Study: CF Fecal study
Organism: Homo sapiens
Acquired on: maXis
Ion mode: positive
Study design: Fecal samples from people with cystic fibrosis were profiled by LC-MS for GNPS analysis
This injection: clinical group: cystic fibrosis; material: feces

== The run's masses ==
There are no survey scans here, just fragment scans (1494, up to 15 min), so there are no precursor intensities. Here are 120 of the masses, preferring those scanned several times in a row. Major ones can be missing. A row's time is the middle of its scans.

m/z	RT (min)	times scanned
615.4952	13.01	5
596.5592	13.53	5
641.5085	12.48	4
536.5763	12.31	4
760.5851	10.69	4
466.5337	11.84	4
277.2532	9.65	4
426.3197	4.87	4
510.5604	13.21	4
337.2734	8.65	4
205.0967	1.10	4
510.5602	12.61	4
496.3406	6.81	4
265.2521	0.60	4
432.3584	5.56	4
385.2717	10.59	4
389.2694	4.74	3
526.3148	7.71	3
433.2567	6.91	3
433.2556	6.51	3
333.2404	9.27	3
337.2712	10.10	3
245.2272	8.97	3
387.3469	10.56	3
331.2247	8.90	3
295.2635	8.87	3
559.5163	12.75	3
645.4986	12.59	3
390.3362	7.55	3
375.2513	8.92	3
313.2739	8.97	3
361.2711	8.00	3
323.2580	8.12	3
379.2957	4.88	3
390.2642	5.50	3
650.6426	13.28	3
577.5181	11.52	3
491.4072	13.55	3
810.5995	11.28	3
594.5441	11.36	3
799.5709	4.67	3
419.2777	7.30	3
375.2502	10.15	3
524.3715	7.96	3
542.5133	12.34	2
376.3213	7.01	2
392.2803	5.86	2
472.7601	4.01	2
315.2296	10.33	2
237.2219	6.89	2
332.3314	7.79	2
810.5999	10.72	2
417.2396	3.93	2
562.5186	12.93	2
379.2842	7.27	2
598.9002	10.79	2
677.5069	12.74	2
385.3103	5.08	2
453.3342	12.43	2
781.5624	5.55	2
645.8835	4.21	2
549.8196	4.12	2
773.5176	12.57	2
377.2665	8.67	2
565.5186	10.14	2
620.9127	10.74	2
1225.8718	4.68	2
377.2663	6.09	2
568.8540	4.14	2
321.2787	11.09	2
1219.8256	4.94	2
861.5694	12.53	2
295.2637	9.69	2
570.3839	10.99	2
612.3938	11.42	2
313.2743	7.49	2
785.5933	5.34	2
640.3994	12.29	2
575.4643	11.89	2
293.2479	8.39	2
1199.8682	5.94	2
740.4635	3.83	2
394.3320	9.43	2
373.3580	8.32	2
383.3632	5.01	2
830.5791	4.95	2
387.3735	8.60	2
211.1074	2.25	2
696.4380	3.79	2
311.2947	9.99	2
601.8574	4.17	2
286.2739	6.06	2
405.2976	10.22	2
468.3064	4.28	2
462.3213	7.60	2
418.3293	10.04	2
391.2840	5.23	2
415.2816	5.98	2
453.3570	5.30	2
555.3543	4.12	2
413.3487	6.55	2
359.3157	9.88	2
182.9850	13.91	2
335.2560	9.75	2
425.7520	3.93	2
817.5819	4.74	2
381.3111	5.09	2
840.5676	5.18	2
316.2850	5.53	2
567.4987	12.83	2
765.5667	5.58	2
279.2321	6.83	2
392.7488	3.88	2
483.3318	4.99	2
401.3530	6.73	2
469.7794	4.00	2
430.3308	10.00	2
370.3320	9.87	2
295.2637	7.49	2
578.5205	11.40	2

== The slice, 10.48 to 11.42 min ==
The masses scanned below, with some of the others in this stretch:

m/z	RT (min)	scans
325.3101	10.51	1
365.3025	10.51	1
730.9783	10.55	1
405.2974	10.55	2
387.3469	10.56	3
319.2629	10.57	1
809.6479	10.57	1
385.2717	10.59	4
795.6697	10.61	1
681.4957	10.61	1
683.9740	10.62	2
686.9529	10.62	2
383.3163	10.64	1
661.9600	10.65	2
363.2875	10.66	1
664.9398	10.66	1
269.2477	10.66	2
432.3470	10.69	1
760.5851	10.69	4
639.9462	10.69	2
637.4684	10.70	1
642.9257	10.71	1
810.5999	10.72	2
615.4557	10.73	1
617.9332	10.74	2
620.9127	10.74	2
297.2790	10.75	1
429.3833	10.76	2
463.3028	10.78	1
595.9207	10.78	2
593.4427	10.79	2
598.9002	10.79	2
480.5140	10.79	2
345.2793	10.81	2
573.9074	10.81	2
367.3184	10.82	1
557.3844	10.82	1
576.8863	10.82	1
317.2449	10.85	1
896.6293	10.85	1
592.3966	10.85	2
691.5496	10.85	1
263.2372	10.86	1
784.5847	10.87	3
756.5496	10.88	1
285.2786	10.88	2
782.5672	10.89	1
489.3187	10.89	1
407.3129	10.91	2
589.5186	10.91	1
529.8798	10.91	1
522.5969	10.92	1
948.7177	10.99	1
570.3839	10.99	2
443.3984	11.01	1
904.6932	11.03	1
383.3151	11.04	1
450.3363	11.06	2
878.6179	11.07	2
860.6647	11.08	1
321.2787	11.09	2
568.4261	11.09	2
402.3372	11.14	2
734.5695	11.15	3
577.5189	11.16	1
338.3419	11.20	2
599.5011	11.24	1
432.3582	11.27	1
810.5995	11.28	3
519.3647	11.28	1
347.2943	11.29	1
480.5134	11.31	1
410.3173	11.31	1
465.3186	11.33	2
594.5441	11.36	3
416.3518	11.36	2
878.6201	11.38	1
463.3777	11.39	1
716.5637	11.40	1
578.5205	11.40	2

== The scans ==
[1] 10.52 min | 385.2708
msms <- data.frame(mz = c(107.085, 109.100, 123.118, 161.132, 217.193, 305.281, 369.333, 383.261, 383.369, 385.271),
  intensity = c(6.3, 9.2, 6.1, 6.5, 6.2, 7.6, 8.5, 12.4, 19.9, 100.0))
Small ions: 161.132 C12H17+, 107.085 C8H11+.

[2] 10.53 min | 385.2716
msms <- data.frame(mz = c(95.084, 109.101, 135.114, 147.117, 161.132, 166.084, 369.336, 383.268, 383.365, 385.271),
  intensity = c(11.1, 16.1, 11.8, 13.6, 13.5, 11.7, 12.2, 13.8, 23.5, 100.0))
Ion formula probably C23H38NaO3+. The call may need more than this one scan.
Peak formulas, by exact mass: m/z 109.101 C8H13+; m/z 147.117 C11H15+; m/z 161.132 C12H17+

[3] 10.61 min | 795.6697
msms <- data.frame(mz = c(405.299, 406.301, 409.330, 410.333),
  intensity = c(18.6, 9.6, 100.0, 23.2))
Tentatively the lipid MG 20:0 (C23H46O4, [2M+Na]+). This ion alone may not settle the call.

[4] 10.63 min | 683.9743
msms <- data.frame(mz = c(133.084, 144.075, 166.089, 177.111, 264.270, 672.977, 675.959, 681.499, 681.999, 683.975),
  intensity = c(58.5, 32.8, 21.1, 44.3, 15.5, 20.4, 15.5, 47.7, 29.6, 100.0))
Unassigned.

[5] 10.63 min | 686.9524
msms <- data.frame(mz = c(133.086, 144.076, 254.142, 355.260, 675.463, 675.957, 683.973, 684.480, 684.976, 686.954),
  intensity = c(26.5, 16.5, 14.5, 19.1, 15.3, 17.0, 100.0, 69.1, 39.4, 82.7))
Small ions: 144.076 C5H10N3O2+, 133.086 C6H13O3+. Commonly read as 133.086 (polyethylene glycol unit), though other structures fit.

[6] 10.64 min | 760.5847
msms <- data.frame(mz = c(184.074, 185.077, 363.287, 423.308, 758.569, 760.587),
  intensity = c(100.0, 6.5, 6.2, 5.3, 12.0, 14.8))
Lipid: PC 34:1 (C42H82NO8P, [M+H]+).
Peak formulas, by exact mass: m/z 184.074 C5H15NO4P+; m/z 363.287 C23H39O3+; m/z 423.308 C25H43O5+; m/z 760.587 precursor

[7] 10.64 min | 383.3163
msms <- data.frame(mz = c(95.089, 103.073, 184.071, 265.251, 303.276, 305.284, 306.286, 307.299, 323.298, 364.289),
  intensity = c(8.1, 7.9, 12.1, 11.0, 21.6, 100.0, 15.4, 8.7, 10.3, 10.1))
Tentatively [(E)-2-hydroxy-4-oxohenicos-5-enyl] acetate, CCCCCCCCCCCCCCCC=CC(=O)CC(O)COC(C)=O or a related isomer (C23H42O4, [M+H]+). A better scan would help confirm this.
Peak formulas, by exact mass: m/z 265.251 C18H33O+; m/z 305.284 C21H37O+; m/z 307.299 C21H39O+

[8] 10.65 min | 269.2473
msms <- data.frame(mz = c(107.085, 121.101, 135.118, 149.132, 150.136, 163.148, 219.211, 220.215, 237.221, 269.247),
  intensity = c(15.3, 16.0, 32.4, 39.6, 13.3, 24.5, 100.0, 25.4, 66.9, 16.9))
Composition C17H33O2+; not identified further. Likely class: Fatty Acyls.
Peak formulas, by exact mass: m/z 107.085 C8H11+; m/z 121.101 C9H13+; m/z 135.118 C10H15+; m/z 219.211 C16H27+; m/z 237.221 C16H29O+; m/z 269.247 precursor

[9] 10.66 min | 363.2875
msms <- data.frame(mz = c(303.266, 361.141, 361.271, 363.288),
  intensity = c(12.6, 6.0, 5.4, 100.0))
Ion formula probably C21H40NaO3+. This ion alone may not settle the call.
Peak formulas, by exact mass: m/z 303.266 C19H36NaO+; m/z 363.288 precursor

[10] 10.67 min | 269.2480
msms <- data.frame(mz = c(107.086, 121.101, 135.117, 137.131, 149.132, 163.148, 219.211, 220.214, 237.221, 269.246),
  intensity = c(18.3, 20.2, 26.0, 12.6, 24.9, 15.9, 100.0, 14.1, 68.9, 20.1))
Composition C17H33O2+; not identified further. Likely class: Fatty Acyls.
Peak formulas, by exact mass: m/z 107.086 C8H11+; m/z 121.101 C9H13+; m/z 135.117 C10H15+; m/z 137.131 C10H17+; m/z 219.211 C16H27+; m/z 237.221 C16H29O+; m/z 269.246 precursor

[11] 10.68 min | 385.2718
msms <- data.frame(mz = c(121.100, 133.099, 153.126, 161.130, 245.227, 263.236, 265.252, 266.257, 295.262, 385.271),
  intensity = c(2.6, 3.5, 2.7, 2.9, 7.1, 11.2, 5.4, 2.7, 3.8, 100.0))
Ion formula probably C23H38NaO3+. The call may need more than this one scan.
Peak formulas, by exact mass: m/z 121.100 C9H13+; m/z 153.126 C10H17O+; m/z 245.227 C18H29+; m/z 263.236 C18H31O+; m/z 265.252 C18H33O+; m/z 385.271 precursor

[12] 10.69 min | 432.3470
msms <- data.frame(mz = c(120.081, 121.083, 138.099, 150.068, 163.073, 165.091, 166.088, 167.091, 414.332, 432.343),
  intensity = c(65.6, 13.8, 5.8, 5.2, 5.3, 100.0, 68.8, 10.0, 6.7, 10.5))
N-Stearoyl phenylalanine, CCCCCCCCCCCCCCCCCC(=O)NC(Cc1ccccc1)C(=O)O or a close isomer (C27H45NO3, [M+H]+). Likely class: Carboxylic acids and derivatives.
Peak formulas, by exact mass: m/z 120.081 C8H10N+; m/z 165.091 C10H13O2+; m/z 432.343 precursor

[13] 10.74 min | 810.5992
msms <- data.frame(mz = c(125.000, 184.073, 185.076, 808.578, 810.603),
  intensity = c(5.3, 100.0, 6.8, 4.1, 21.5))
Lipid: PC 38:4 (C46H84NO8P, [M+H]+).
Peak formulas, by exact mass: m/z 125.000 C2H6O4P+; m/z 184.073 C5H15NO4P+; m/z 810.603 precursor

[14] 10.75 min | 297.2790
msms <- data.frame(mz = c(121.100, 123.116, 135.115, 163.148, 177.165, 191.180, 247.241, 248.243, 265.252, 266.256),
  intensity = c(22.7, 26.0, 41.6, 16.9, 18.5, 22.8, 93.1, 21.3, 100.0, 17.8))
Ion C19H37O2+, likely [M+H]+ of C19H36O2; structure open. Likely class: Fatty Acyls.
Peak formulas, by exact mass: m/z 121.100 C9H13+; m/z 123.116 C9H15+; m/z 163.148 C12H19+; m/z 247.241 C18H31+; m/z 265.252 C18H33O+

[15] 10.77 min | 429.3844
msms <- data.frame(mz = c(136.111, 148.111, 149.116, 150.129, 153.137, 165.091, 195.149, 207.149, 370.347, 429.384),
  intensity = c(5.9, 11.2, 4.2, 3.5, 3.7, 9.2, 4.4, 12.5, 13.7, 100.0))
Small ions: 150.129 C10H16N+, 148.111 C10H14N+, 136.111 C9H14N+. Candidate ion formulas, none certain: C28H49N2O+, score 0.44.

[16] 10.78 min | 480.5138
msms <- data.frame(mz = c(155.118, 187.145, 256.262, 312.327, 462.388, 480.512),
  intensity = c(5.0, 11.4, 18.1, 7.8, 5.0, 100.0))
Composition C32H66NO+; not identified further.
Peak formulas, by exact mass: m/z 256.262 C16H34NO+; m/z 312.327 C20H42NO+; m/z 480.512 precursor
Possible structures for C32H65NO [M+H]+ (probability): 0.35 N-hexadecylhexadecanamide, CCCCCCCCCCCCCCCCNC(=O)CCCCCCCCCCCCCCC; 0.09 2-ethyl-N-hexadecyltetradecanamide, CCCCCCCCCCCCCCCCNC(=O)C(CC)CCCCCCCCCCCC; 0.07 N-dodecyl-N-hexadecylbutanamide, CCCCCCCCCCCCCCCCN(CCCCCCCCCCCC)C(=O)CCC; 0.06 N-dodecylicosanamide, CCCCCCCCCCCCCCCCCCCC(=O)NCCCCCCCCCCCC; 0.43 something else

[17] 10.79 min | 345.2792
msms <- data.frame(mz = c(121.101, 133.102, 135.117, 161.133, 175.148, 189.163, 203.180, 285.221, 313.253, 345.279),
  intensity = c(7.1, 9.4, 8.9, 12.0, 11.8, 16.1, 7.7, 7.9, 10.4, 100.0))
Probably FA 22:5 methyl ester, C23H36O2, as [M+H]+.
Peak formulas, by exact mass: m/z 121.101 C9H13+; m/z 135.117 C10H15+; m/z 161.133 C12H17+; m/z 175.148 C13H19+; m/z 189.163 C14H21+; m/z 203.180 C15H23+; m/z 285.221 C20H29O+; m/z 313.253 C22H33O+; m/z 345.279 precursor

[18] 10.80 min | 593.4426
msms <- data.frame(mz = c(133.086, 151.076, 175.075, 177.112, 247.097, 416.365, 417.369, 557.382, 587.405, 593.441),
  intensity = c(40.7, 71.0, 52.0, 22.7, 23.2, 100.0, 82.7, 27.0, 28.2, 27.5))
Ion formula probably C35H61O7+. A better scan would help confirm this.
Peak formulas, by exact mass: m/z 151.076 C9H11O2+; m/z 175.075 C11H11O2+; m/z 247.097 C14H15O4+; m/z 416.365 C28H48O2+•; m/z 417.369 C28H49O2+; m/z 593.441 precursor

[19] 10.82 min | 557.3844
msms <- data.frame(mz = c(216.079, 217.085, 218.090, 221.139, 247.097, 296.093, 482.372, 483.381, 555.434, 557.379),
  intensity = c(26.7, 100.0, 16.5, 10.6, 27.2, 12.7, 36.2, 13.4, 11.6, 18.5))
Ion C34H53O6+, likely [M+H]+ of C34H52O6; structure open.
Peak formulas, by exact mass: m/z 216.079 C13H12O3+•; m/z 217.085 C13H13O3+; m/z 247.097 C14H15O4+; m/z 482.372 C32H50O3+•; m/z 483.381 C32H51O3+; m/z 557.379 precursor

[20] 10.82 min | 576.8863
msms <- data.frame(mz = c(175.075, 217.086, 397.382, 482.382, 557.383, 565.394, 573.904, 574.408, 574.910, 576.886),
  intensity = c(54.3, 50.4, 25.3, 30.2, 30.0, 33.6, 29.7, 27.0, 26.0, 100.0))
Unassigned.

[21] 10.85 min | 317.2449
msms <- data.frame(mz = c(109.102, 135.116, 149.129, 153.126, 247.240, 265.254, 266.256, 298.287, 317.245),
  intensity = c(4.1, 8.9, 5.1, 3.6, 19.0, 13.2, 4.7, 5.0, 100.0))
Tentatively the lipid FA 18:2 methyl ester (C19H34O2, [M+Na]+).
Peak formulas, by exact mass: m/z 135.116 C10H15+; m/z 153.126 C8H18NaO+; m/z 265.254 C18H33O+; m/z 317.245 precursor

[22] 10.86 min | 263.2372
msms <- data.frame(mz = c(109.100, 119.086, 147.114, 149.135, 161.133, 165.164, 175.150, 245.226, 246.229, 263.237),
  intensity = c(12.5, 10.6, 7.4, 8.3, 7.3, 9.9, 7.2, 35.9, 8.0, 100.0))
Composition C18H31O+; not identified further. Likely class: Fatty Acyls.
Peak formulas, by exact mass: m/z 109.100 C8H13+; m/z 119.086 C9H11+; m/z 161.133 C12H17+; m/z 165.164 C12H21+; m/z 245.226 C18H29+; m/z 263.237 precursor

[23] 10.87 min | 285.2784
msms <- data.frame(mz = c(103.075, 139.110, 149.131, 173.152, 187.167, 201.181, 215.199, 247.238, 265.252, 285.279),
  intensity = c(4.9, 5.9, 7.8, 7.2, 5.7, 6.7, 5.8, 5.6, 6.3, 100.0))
Composition C18H37O2+; not identified further. A better scan would help confirm this.

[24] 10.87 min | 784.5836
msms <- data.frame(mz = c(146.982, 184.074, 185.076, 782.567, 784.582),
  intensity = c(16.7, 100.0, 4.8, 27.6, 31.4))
Ion C44H83NO8P+, likely [M+H]+ of C44H82NO8P; structure open. Likely class: Glycerophospholipids.
Peak formulas, by exact mass: m/z 184.074 C5H15NO4P+; m/z 784.582 precursor

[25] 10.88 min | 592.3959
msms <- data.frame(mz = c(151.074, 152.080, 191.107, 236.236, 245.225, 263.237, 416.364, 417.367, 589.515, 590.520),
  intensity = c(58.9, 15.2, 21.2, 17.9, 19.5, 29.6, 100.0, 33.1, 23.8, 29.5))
Mass differences fit C6H8O6 to 416.364.

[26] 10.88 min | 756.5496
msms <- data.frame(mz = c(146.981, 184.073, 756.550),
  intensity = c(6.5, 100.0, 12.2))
Ion C42H79NO8P+, likely [M+H]+ of C42H78NO8P; structure open. Likely class: Glycerophospholipids.
Peak formulas, by exact mass: m/z 184.073 C5H15NO4P+; m/z 756.550 precursor

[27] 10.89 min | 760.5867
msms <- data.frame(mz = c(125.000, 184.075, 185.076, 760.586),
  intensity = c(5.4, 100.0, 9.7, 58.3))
Fragments are those of a phosphatidylcholine. Mass fits PC 34:1, C42H82NO8P, as [M+H]+.
Peak formulas, by exact mass: m/z 125.000 C2H6O4P+; m/z 184.075 C12H10NO+; m/z 760.586 precursor

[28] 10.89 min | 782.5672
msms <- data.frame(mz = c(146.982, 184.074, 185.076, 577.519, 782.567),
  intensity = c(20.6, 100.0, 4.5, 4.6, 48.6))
Composition C42H82NNaO8P+; not identified further. Likely class: Glycerophospholipids.
Peak formulas, by exact mass: m/z 146.982 C2H5NaO4P+; m/z 782.567 precursor

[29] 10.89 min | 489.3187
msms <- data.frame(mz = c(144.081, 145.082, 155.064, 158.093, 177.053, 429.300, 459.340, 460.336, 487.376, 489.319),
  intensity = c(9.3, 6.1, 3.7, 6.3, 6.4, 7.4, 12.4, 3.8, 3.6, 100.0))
Ion formula probably C27H46NaO6+. This ion alone may not settle the call.

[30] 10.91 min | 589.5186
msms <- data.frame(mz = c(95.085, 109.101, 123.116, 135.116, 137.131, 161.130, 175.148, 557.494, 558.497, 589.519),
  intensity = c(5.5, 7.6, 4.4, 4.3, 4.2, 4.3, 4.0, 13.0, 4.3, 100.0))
Ion formula probably C38H69O4+.
Peak formulas, by exact mass: m/z 95.085 C7H11+; m/z 109.101 C8H13+; m/z 123.116 C9H15+; m/z 135.116 C10H15+; m/z 175.148 C13H19+; m/z 557.494 C37H65O3+; m/z 589.519 precursor

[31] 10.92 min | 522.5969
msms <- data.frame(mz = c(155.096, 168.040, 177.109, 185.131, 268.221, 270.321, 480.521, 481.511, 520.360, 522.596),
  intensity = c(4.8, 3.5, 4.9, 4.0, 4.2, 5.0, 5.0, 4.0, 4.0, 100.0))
Ion formula probably C36H76N+.

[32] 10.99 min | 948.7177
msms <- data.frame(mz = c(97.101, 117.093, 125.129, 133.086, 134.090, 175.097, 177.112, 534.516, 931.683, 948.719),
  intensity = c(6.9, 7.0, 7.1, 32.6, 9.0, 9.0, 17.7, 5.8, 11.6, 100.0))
Tentatively CCCCCCCCCCCCCCCCCCOCCOCCOCCOCCOCCOCCOCCOCCOCCOCCOCCOCCOCCOCCOCCO or a related isomer (C48H98O16, [M+NH4]+).
Peak formulas, by exact mass: m/z 97.101 C7H13+; m/z 133.086 C6H13O3+; m/z 175.097 C8H15O4+; m/z 177.112 C8H17O4+; m/z 948.719 precursor

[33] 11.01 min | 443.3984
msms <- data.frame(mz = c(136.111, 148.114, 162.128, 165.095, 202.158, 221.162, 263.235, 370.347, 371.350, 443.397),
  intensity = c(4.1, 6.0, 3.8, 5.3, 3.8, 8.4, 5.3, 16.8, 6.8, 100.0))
Small ions: 162.128 C11H16N+, 136.111 C9H14N+.

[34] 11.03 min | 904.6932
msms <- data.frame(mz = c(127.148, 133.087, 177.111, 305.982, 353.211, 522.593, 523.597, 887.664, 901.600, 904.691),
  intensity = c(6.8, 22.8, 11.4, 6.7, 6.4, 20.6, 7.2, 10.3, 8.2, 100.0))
Mass differences fit NH3 to 887.664. Small ions: 127.148 C9H19+.

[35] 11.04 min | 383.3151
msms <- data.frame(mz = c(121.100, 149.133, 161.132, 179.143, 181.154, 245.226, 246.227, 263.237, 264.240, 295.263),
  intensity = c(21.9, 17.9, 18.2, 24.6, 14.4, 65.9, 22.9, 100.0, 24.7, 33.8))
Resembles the [M+H]+ spectrum of Ricinoleic acid-C9:0 (CCCCCCCCC(=O)OC(CC=CCCCCCCCC(=O)O)CCCCCC, m/z 439.3782); the precursor differs by -C4H8. That gives C23H42O4 ([M+H]+). Treat the relationship as a lead only.
Peak formulas, by exact mass: m/z 121.100 C9H13+; m/z 149.133 C11H17+; m/z 161.132 C12H17+; m/z 179.143 C12H19O+; m/z 263.237 C18H31O+

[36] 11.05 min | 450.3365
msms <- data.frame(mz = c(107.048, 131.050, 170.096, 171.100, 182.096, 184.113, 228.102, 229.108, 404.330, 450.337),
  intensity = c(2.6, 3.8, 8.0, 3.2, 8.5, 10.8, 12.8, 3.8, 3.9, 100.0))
Mass differences fit CH2O2 to 404.330. Small ions: 170.096 C12H12N+.

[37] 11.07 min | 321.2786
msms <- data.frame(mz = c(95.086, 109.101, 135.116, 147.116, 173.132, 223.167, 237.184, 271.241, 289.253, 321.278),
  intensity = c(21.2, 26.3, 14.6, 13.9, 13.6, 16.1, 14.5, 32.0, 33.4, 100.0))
Ion C21H37O2+, likely [M+H]+ of C21H36O2; structure open. Likely class: Fatty Acyls.
Peak formulas, by exact mass: m/z 95.086 C7H11+; m/z 109.101 C8H13+; m/z 135.116 C10H15+; m/z 147.116 C11H15+; m/z 173.132 C13H17+; m/z 237.184 C15H25O2+; m/z 271.241 C20H31+; m/z 289.253 C20H33O+; m/z 321.278 precursor

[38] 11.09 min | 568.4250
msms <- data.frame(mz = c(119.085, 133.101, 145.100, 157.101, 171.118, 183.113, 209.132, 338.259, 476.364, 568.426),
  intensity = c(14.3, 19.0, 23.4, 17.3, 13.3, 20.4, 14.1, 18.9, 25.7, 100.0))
Small ions: 157.101 C12H13+, 133.101 C10H13+, 119.085 C9H11+.

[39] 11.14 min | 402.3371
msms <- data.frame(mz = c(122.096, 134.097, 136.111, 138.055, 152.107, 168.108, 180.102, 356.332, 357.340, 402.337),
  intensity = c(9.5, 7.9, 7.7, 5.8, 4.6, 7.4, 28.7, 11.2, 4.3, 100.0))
Ion C26H44NO2+, likely [M+H]+ of C26H43NO2; structure open.
Peak formulas, by exact mass: m/z 122.096 C8H12N+; m/z 134.097 C9H12N+; m/z 136.111 C9H14N+; m/z 138.055 C7H8NO2+; m/z 152.107 C9H14NO+; m/z 180.102 C10H14NO2+; m/z 356.332 C25H42N+; m/z 357.340 C25H43N+•; m/z 402.337 precursor

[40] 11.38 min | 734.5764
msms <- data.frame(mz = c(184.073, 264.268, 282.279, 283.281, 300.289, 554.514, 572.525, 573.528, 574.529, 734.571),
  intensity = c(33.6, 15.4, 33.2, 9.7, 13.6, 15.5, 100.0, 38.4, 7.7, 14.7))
Mass differences fit C6H10O5 to 572.525, C6H12O6 to 554.514.

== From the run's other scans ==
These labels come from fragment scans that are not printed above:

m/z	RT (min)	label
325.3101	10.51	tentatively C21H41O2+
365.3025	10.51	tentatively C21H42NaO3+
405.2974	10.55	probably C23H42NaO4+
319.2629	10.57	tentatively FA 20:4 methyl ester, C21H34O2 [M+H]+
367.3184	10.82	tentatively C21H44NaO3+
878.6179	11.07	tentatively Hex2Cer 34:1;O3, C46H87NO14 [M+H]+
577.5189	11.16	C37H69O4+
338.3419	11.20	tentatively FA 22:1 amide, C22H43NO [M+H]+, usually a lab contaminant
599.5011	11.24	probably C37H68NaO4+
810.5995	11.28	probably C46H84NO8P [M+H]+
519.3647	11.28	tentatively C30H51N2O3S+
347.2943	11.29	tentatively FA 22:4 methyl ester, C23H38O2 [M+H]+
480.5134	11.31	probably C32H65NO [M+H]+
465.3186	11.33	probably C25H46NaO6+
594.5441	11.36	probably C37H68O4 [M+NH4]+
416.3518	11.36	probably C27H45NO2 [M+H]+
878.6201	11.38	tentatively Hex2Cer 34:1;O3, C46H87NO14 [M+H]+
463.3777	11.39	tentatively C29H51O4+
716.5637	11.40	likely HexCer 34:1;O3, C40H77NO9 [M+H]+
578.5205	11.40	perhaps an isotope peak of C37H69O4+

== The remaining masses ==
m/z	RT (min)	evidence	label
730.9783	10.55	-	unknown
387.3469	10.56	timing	probably [M+H]+ of the molecule that gives 795.6697 (tentatively MG 20:0)
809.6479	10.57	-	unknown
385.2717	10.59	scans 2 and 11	tentatively C23H38NaO3+
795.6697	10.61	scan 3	tentatively MG 20:0, C23H46O4 [2M+Na]+
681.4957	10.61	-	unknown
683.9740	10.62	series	likely an ethoxylated polymer, in a series with steps of C2H4O
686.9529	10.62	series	likely an ethoxylated polymer, in a series with steps of C2H4O
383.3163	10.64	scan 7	tentatively [(E)-2-hydroxy-4-oxohenicos-5-enyl] acetate or an isomer, C23H42O4 [M+H]+
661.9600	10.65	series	likely an ethoxylated polymer, in a series with steps of C2H4O
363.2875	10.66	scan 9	tentatively C21H40NaO3+
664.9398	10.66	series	likely an ethoxylated polymer, in a series with steps of C2H4O
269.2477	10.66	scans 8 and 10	C17H33O2+
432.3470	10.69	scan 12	N-Stearoyl phenylalanine or an isomer, C27H45NO3 [M+H]+
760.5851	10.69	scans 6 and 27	PC 34:1, C42H82NO8P [M+H]+
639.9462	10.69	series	likely an ethoxylated polymer, in a series with steps of C2H4O
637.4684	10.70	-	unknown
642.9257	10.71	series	likely an ethoxylated polymer, in a series with steps of C2H4O
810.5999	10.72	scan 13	PC 38:4, C46H84NO8P [M+H]+
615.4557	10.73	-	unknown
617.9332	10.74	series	likely an ethoxylated polymer, in a series with steps of C2H4O
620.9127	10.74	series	likely an ethoxylated polymer, in a series with steps of C2H4O
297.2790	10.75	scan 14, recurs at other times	probably C19H36O2 [M+H]+ (perhaps background, or a peak's tail)
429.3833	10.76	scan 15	unknown
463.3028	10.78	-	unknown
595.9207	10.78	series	likely an ethoxylated polymer, in a series with steps of C2H4O
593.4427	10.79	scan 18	tentatively C35H61O7+
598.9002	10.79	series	likely an ethoxylated polymer, in a series with steps of C2H4O
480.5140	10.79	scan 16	C32H66NO+
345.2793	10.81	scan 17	likely FA 22:5 methyl ester, C23H36O2 [M+H]+
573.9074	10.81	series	likely an ethoxylated polymer, in a series with steps of C2H4O
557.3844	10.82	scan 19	probably C34H52O6 [M+H]+
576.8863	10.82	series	likely an ethoxylated polymer, in a series with steps of C2H4O
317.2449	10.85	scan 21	tentatively FA 18:2 methyl ester, C19H34O2 [M+Na]+
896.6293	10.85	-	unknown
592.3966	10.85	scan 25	unknown
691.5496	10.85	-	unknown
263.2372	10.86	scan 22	C18H31O+
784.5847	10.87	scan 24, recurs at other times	probably C44H82NO8P [M+H]+ (perhaps background, or a peak's tail)
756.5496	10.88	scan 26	probably C42H78NO8P [M+H]+
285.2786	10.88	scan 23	probably C18H37O2+
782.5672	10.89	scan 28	C42H82NNaO8P+
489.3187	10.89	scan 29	tentatively C27H46NaO6+
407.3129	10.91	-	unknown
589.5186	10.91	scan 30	tentatively C38H69O4+
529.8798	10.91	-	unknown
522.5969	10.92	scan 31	tentatively C36H76N+
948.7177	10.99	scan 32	tentatively CCCCCCCCCCCCCCCCCCOCCOCCOCCOCCOCCOCCOCCOCCOCCOCCOCCOCCOCCOCCOCCO or an isomer, C48H98O16 [M+NH4]+, usually a lab contaminant
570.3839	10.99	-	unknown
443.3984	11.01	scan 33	unknown
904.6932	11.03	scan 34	unknown
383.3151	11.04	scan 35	probably C23H42O4 [M+H]+
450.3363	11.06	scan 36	unknown
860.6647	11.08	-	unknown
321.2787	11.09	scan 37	probably C21H36O2 [M+H]+
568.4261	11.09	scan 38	unknown
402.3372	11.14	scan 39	probably C26H43NO2 [M+H]+
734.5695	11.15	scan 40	unknown
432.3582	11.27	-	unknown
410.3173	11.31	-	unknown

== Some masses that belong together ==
- At 10.61 min, 2 masses probably come from one molecule, tentatively MG 20:0 (C23H46O4): 795.6697 [2M+Na]+ and 387.3469 [M+H]+.